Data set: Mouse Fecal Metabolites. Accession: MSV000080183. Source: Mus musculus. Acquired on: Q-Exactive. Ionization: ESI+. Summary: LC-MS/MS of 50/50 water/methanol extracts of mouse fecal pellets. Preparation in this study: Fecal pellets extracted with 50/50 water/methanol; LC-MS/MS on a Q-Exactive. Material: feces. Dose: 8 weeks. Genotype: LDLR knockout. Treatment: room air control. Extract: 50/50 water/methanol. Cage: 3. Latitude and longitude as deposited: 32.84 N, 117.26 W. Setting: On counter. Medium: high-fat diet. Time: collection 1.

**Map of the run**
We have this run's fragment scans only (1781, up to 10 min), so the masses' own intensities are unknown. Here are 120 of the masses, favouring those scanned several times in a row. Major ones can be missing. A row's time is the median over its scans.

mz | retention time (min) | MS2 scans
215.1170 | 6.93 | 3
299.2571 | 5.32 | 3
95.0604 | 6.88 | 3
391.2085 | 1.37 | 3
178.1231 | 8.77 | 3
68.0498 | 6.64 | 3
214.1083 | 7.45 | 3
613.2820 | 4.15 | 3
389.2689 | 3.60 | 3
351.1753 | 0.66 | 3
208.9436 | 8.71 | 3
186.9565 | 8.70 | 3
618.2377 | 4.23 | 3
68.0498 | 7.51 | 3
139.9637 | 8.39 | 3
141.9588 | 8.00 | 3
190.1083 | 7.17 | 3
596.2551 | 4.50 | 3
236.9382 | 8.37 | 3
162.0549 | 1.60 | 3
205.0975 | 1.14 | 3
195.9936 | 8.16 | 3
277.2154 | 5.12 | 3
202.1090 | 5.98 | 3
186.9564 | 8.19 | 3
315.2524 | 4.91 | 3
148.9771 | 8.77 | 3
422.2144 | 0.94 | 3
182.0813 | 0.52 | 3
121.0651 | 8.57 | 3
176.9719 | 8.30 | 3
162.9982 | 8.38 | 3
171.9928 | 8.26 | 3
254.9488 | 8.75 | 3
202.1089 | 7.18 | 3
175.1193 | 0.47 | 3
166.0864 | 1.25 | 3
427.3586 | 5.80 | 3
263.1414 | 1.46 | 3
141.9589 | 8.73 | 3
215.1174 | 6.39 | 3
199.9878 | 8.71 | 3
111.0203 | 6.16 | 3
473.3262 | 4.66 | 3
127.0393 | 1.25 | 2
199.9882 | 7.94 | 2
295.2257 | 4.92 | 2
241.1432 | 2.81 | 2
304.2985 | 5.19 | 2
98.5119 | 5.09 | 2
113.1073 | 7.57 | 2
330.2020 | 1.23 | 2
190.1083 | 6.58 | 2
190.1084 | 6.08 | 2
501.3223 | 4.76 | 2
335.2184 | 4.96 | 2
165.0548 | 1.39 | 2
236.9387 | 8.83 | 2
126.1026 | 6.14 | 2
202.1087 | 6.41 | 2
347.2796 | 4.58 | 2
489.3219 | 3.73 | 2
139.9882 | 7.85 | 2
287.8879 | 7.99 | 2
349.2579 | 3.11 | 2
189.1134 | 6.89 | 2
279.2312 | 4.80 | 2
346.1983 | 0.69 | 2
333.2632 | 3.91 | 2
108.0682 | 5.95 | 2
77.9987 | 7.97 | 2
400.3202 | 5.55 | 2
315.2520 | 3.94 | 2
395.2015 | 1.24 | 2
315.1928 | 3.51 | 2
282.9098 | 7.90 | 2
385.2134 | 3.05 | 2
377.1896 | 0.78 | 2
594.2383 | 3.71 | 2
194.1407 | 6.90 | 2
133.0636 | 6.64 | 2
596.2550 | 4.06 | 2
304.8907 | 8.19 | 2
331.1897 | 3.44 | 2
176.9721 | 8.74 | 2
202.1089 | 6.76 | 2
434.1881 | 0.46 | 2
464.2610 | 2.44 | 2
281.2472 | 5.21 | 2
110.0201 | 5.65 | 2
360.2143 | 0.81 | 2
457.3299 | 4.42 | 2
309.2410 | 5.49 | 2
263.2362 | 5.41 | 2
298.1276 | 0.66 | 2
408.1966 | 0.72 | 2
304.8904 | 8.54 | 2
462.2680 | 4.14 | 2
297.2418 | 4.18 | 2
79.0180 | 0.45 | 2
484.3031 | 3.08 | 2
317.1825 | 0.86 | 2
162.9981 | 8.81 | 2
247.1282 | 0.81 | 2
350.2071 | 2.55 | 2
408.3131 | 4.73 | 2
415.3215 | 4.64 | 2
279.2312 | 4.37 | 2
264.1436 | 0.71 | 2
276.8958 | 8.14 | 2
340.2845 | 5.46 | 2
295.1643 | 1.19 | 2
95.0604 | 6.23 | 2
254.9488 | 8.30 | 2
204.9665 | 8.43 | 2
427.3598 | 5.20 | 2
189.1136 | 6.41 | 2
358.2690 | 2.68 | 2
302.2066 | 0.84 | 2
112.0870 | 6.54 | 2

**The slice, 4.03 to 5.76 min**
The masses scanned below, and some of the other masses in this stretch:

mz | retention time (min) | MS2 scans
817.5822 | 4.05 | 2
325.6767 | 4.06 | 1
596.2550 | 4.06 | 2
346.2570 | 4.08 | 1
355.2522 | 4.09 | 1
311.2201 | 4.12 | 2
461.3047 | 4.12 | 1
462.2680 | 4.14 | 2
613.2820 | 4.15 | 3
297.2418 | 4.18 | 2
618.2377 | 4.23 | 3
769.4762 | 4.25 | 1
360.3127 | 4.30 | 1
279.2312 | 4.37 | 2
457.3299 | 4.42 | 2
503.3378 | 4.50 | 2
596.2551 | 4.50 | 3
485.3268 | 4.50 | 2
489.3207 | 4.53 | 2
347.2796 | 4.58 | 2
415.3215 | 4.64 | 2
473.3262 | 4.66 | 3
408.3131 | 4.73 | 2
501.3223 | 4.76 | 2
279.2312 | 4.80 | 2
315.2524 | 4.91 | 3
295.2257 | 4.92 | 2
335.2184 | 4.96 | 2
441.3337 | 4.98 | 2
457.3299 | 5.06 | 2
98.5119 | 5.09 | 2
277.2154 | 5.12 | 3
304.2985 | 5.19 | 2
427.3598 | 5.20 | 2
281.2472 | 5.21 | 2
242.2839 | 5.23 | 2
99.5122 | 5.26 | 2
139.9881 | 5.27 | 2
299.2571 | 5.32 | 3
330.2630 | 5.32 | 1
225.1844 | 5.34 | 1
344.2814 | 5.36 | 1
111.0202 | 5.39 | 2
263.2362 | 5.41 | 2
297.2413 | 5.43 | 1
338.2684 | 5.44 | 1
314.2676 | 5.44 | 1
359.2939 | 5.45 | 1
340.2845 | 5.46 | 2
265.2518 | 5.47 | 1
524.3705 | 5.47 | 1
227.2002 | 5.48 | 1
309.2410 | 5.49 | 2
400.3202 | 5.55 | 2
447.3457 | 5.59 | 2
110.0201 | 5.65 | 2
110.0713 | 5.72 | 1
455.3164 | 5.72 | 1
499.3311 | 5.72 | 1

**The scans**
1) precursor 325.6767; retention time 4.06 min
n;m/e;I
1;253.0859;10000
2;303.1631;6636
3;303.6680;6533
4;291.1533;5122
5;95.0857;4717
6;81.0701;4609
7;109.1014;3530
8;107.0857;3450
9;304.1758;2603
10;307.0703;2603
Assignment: Small ions: 109.1014 C8H13+, 107.0857 C8H11+, 95.0857 C7H11+, 81.0701 C6H9+.

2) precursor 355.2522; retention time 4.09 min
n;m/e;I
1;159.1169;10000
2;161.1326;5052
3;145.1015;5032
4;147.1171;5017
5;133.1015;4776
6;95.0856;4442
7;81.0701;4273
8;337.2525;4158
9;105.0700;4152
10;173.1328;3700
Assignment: Ranked ion formulas (unconfirmed): C18H35N4OS+ 0.09. Small ions: 161.1326 C12H17+, 147.1171 C11H15+, 145.1015 C11H13+, 133.1015 C10H13+, 105.0700 C8H9+, 95.0856 C7H11+, 81.0701 C6H9+.

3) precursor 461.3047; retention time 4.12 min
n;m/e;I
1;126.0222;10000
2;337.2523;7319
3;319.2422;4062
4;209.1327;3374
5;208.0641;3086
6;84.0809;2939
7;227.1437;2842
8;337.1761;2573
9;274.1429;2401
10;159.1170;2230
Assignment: Ion C26H41N2O5+, likely [M+H]+ of C26H40N2O5; structure open. This scan alone may not settle the call. Confidence 0.73.
Peaks:
  84.0809 C5H10N+
  159.1170 C12H15+
  209.1327 C16H17+
  227.1437 C16H19O+
  274.1429 C16H20NO3+ (C10H21NO2 lost)
  319.2422 C24H31+
  337.1761 C17H25N2O5+ (C9H16 lost)
  337.2523 C24H33O+ (C2H8N2O4 lost)

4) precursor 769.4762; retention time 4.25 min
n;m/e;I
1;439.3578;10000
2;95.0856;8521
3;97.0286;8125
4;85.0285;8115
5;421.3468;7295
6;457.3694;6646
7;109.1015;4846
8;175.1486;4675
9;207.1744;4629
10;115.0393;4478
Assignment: Small ions: 115.0393 C5H7O3+, 109.1015 C8H13+, 95.0856 C7H11+, 85.0285 C4H5O2+.

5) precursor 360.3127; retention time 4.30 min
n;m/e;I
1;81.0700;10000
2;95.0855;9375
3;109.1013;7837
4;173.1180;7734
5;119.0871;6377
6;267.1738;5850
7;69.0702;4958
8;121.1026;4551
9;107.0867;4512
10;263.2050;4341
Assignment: Ion C20H42NO4+, likely [M+NH4]+ of C20H38O4; structure open. Confidence 0.80.
Peaks:
  69.0702 C5H9+
  81.0700 C6H9+
  95.0855 C7H11+
  107.0867 C8H11+
  109.1013 C8H13+
  121.1026 C9H13+
  173.1180 C9H17O3+ (C11H25NO lost)

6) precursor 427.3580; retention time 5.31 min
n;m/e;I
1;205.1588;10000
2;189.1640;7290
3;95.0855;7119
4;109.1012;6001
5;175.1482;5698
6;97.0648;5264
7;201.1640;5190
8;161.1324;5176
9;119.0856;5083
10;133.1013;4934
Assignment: The ion is C29H47O2+. Confidence 1.00. Class: Prenol lipids.
Peaks:
  95.0855 C7H11+
  97.0648 C6H9O+
  109.1012 C8H13+
  119.0856 C9H11+
  133.1013 C10H13+
  161.1324 C12H17+
  175.1482 C13H19+
  189.1640 C14H21+
  201.1640 C15H21+
  205.1588 C14H21O+

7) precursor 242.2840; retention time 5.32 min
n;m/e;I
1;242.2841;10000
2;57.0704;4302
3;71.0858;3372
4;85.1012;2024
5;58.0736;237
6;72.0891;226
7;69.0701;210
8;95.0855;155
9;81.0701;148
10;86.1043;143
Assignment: The ion is C16H36N+. Confidence 1.00. Class: Organonitrogen compounds.
Peaks:
  57.0704 C4H9+ (C12H27N lost)
  69.0701 C5H9+
  71.0858 C5H11+ (C11H25N lost)
  85.1012 C6H13+ (C10H23N lost)
  242.2841 C16H36N+ (precursor)

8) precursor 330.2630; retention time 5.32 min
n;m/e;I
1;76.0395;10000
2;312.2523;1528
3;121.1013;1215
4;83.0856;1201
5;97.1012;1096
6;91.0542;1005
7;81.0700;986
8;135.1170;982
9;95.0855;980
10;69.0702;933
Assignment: [M+H]+, C18H35NO4, CCCCCCCCCCCCCC(O)CC(=O)NCC(=O)O, 3-hydroxyhexadecanoyl glycine [level 2] The spectrum does not place double bonds or branches. Class: Organic acids and derivatives > Carboxylic acids and derivatives.
Peaks:
  69.0702 C5H9+
  76.0395 C2H6NO2+
  81.0700 C6H9+
  83.0856 C6H11+
  95.0855 C7H11+
  97.1012 C7H13+
  121.1013 C9H13+
  135.1170 C10H15+
  312.2523 C18H34NO3+ (H2O lost)

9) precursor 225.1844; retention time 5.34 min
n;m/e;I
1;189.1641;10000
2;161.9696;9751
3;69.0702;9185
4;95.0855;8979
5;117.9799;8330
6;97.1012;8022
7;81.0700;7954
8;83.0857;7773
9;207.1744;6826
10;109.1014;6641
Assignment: The ion is C14H25O2+. Confidence 1.00.
Peaks:
  69.0702 C5H9+ (C9H16O2 lost)
  81.0700 C6H9+ (C8H16O2 lost)
  83.0857 C6H11+ (C8H14O2 lost)
  95.0855 C7H11+ (C7H14O2 lost)
  97.1012 C7H13+ (C7H12O2 lost)
  109.1014 C8H13+ (C6H12O2 lost)
  189.1641 C14H21+ (2 H2O lost)
  207.1744 C14H23O+ (H2O lost)

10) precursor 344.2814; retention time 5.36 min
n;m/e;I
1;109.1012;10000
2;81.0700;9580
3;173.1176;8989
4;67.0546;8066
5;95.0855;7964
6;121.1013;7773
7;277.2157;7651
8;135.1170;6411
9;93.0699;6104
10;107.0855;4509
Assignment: The ion is C19H38NO4+. Confidence 0.99.
Peaks:
  67.0546 C5H7+
  81.0700 C6H9+
  93.0699 C7H9+
  95.0855 C7H11+
  107.0855 C8H11+
  109.1012 C8H13+
  121.1013 C9H13+
  135.1170 C10H15+
  173.1176 C9H17O3+ (C10H21NO lost)
  277.2157 C18H29O2+
Structure candidates for C19H34O4 [M+NH4]+, most likely first:
  8-Methoxy-13-hydroxy-9,11-octadecadienoic acid, CCCCCC(O)C=CC=CC(CCCCCCC(=O)O)OC, p=0.10
  none of these, p=0.90

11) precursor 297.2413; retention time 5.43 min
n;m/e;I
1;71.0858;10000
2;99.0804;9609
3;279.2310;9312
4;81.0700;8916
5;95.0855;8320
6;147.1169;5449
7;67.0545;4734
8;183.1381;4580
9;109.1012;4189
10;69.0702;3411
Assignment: The ion is C18H33O3+. Confidence 1.00.
Peaks:
  67.0545 C5H7+
  69.0702 C5H9+
  71.0858 C5H11+
  81.0700 C6H9+
  95.0855 C7H11+
  99.0804 C6H11O+ (C12H22O2 lost)
  109.1012 C8H13+ (C10H20O3 lost)
  147.1169 C11H15+
  183.1381 C11H19O2+ (C7H14O lost)
  279.2310 C18H31O2+ (H2O lost)

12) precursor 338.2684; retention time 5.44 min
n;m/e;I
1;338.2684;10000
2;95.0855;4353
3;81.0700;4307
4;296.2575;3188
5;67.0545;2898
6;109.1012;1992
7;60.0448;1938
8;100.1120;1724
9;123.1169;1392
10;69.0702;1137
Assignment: The ion is C20H36NO3+. Confidence 1.00.
Peaks:
  60.0448 C2H6NO+
  67.0545 C5H7+
  69.0702 C5H9+
  81.0700 C6H9+
  95.0855 C7H11+
  100.1120 C6H14N+
  109.1012 C8H13+
  123.1169 C9H15+
  296.2575 C18H34NO2+ (C2H2O lost)
  338.2684 C20H36NO3+ (precursor)

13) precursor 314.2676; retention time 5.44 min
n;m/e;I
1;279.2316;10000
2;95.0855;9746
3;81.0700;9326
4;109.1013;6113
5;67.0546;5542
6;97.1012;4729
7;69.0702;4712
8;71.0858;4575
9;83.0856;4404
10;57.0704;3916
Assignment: Ion C18H36NO3+, likely [M+NH4]+ of C18H32O3; structure open. Confidence 0.94.
Peaks:
  57.0704 C4H9+
  67.0546 C5H7+
  69.0702 C5H9+
  71.0858 C5H11+
  81.0700 C6H9+
  83.0856 C6H11+
  95.0855 C7H11+
  97.1012 C7H13+
  109.1013 C8H13+
  279.2316 C18H31O2+ (H2O + NH3 lost)

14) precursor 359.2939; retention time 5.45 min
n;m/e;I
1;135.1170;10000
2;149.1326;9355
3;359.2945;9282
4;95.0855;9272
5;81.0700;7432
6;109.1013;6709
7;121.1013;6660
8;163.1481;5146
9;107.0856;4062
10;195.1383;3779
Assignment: The ion is C24H39O2+. Confidence 1.00. Class: Steroids and steroid derivatives.
Peaks:
  81.0700 C6H9+
  95.0855 C7H11+
  107.0856 C8H11+
  109.1013 C8H13+
  121.1013 C9H13+
  135.1170 C10H15+
  149.1326 C11H17+
  163.1481 C12H19+ (C12H20O2 lost)
  195.1383 C12H19O2+ (C12H20 lost)
  359.2945 C24H39O2+ (precursor)

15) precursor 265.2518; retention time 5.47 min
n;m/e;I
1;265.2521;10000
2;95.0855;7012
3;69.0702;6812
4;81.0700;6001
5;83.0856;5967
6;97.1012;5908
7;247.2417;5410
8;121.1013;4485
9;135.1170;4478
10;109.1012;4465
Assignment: The ion is C18H33O+. Confidence 1.00. Class: Fatty Acyls.
Peaks:
  69.0702 C5H9+ (C13H24O lost)
  81.0700 C6H9+ (C12H24O lost)
  83.0856 C6H11+ (C12H22O lost)
  95.0855 C7H11+ (C11H22O lost)
  97.1012 C7H13+ (C11H20O lost)
  109.1012 C8H13+ (C10H20O lost)
  121.1013 C9H13+ (C9H20O lost)
  135.1170 C10H15+ (C8H18O lost)
  247.2417 C18H31+ (H2O lost)
  265.2521 C18H33O+ (precursor)

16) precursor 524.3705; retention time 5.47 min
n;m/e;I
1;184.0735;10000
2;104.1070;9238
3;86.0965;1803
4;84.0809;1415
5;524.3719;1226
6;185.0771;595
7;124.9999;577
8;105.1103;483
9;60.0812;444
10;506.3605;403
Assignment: lysophosphatidylcholine; LPC 18:0; C26H54NO7P; [M+H]+.
Peaks:
  60.0812 C3H10N+
  84.0809 C5H10N+
  86.0965 C5H12N+
  104.1070 C5H14NO+
  124.9999 C2H6O4P+
  184.0735 C5H15NO4P+
  506.3605 C26H53NO6P+ (H2O lost)
  524.3719 C26H55NO7P+ (precursor)

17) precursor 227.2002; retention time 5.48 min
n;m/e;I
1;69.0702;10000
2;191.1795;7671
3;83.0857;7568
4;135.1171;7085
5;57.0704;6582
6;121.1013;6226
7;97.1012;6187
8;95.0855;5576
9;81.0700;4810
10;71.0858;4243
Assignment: The ion is C14H27O2+. Confidence 1.00.
Peaks:
  57.0704 C4H9+ (C10H18O2 lost)
  69.0702 C5H9+ (C9H18O2 lost)
  71.0858 C5H11+ (C9H16O2 lost)
  81.0700 C6H9+ (C8H18O2 lost)
  83.0857 C6H11+ (C8H16O2 lost)
  95.0855 C7H11+ (C7H16O2 lost)
  97.1012 C7H13+ (C7H14O2 lost)
  121.1013 C9H13+
  191.1795 C14H23+ (2 H2O lost)

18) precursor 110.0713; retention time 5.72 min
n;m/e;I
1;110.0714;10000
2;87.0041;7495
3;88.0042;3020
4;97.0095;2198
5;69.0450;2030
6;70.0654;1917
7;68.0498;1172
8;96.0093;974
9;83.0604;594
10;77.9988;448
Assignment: The ion is C5H8N3+. This scan alone may not settle the call.

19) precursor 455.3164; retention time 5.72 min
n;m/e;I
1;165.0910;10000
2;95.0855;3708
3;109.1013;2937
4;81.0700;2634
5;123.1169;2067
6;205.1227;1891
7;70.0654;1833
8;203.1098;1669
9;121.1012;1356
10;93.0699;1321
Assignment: Small ions: 123.1169 C9H15+, 121.1012 C9H13+, 109.1013 C8H13+, 95.0855 C7H11+, 93.0699 C7H9+, 81.0700 C6H9+, 70.0654 C4H8N+.

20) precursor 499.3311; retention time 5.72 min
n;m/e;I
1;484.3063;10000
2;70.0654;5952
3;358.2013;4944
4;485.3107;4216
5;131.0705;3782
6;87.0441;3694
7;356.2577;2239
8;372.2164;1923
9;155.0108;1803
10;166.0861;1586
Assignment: Small ions: 87.0441 C4H7O2+, 70.0654 C4H8N+.

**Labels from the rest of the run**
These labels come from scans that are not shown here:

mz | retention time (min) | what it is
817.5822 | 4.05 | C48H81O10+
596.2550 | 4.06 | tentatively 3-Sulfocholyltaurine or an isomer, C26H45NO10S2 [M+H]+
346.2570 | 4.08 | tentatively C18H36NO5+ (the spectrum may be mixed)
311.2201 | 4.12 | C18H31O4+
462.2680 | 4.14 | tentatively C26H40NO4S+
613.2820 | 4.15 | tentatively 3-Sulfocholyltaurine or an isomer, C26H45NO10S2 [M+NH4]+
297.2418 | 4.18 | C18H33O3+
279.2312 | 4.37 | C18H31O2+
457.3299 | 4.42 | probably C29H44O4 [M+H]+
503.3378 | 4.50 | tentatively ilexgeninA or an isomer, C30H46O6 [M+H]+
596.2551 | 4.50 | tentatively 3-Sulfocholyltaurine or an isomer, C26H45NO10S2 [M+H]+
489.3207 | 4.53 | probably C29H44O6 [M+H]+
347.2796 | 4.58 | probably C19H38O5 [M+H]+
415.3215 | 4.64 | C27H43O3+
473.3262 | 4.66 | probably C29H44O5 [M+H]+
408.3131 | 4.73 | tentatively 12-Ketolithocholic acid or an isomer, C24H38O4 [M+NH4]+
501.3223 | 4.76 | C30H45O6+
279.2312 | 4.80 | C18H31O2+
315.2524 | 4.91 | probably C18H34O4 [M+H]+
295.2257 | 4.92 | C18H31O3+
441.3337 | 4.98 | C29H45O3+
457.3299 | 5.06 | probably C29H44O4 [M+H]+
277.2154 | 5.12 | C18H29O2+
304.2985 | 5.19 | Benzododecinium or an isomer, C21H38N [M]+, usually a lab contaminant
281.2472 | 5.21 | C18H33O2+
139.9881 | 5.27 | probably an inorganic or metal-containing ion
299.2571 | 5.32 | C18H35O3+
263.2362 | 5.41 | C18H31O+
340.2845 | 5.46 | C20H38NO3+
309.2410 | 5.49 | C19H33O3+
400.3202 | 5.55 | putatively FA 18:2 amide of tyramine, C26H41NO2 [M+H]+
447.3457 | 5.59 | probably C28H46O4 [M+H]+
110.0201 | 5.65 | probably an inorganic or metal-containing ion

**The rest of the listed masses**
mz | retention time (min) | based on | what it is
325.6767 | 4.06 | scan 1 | no label
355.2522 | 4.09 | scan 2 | no label
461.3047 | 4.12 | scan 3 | probably C26H40N2O5 [M+H]+
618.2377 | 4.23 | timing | probably [M+Na]+ of the molecule that gives 613.2820 (tentatively 3-Sulfocholyltaurine or an isomer)
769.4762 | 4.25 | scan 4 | no label
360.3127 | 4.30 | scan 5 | probably C20H38O4 [M+NH4]+
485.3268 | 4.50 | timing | probably [M+H-H2O]+ of the molecule that gives 503.3378 (tentatively ilexgeninA or an isomer)
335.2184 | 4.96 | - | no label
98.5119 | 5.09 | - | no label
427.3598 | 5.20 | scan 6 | C29H47O2+
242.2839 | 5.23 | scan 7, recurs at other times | C16H36N+ (perhaps background, or a peak's tail)
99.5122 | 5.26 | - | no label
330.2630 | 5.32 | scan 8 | putatively 3-hydroxyhexadecanoyl glycine or an isomer, C18H35NO4 [M+H]+
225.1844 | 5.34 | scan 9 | C14H25O2+
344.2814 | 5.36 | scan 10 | C19H38NO4+
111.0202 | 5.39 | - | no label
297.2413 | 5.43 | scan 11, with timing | probably [M+H]+ of the molecule that gives 314.2676 (C18H32O3)
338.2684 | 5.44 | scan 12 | C20H36NO3+
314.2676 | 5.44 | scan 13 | probably C18H32O3 [M+NH4]+
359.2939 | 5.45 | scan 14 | C24H39O2+
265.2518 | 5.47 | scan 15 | C18H33O+
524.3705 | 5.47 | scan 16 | LPC 18:0, C26H54NO7P [M+H]+
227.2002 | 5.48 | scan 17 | C14H27O2+
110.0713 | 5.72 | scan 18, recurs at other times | probably C5H8N3+ (perhaps background, or a peak's tail)
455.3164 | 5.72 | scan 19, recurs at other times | no label (perhaps background, or a peak's tail)
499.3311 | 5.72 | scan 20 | no label

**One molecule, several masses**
- At 4.15 min, 2 masses probably come from one molecule, tentatively 3-Sulfocholyltaurine or an isomer (C26H45NO10S2): 613.2820 [M+NH4]+ and 618.2377 [M+Na]+.
- At 4.50 min, 2 masses probably come from one molecule, tentatively ilexgeninA or an isomer (C30H46O6): 503.3378 [M+H]+ and 485.3268 [M+H-H2O]+.
- At 5.44 min, 2 masses probably come from one molecule, C18H32O3: 314.2676 [M+NH4]+ and 297.2413 [M+H]+.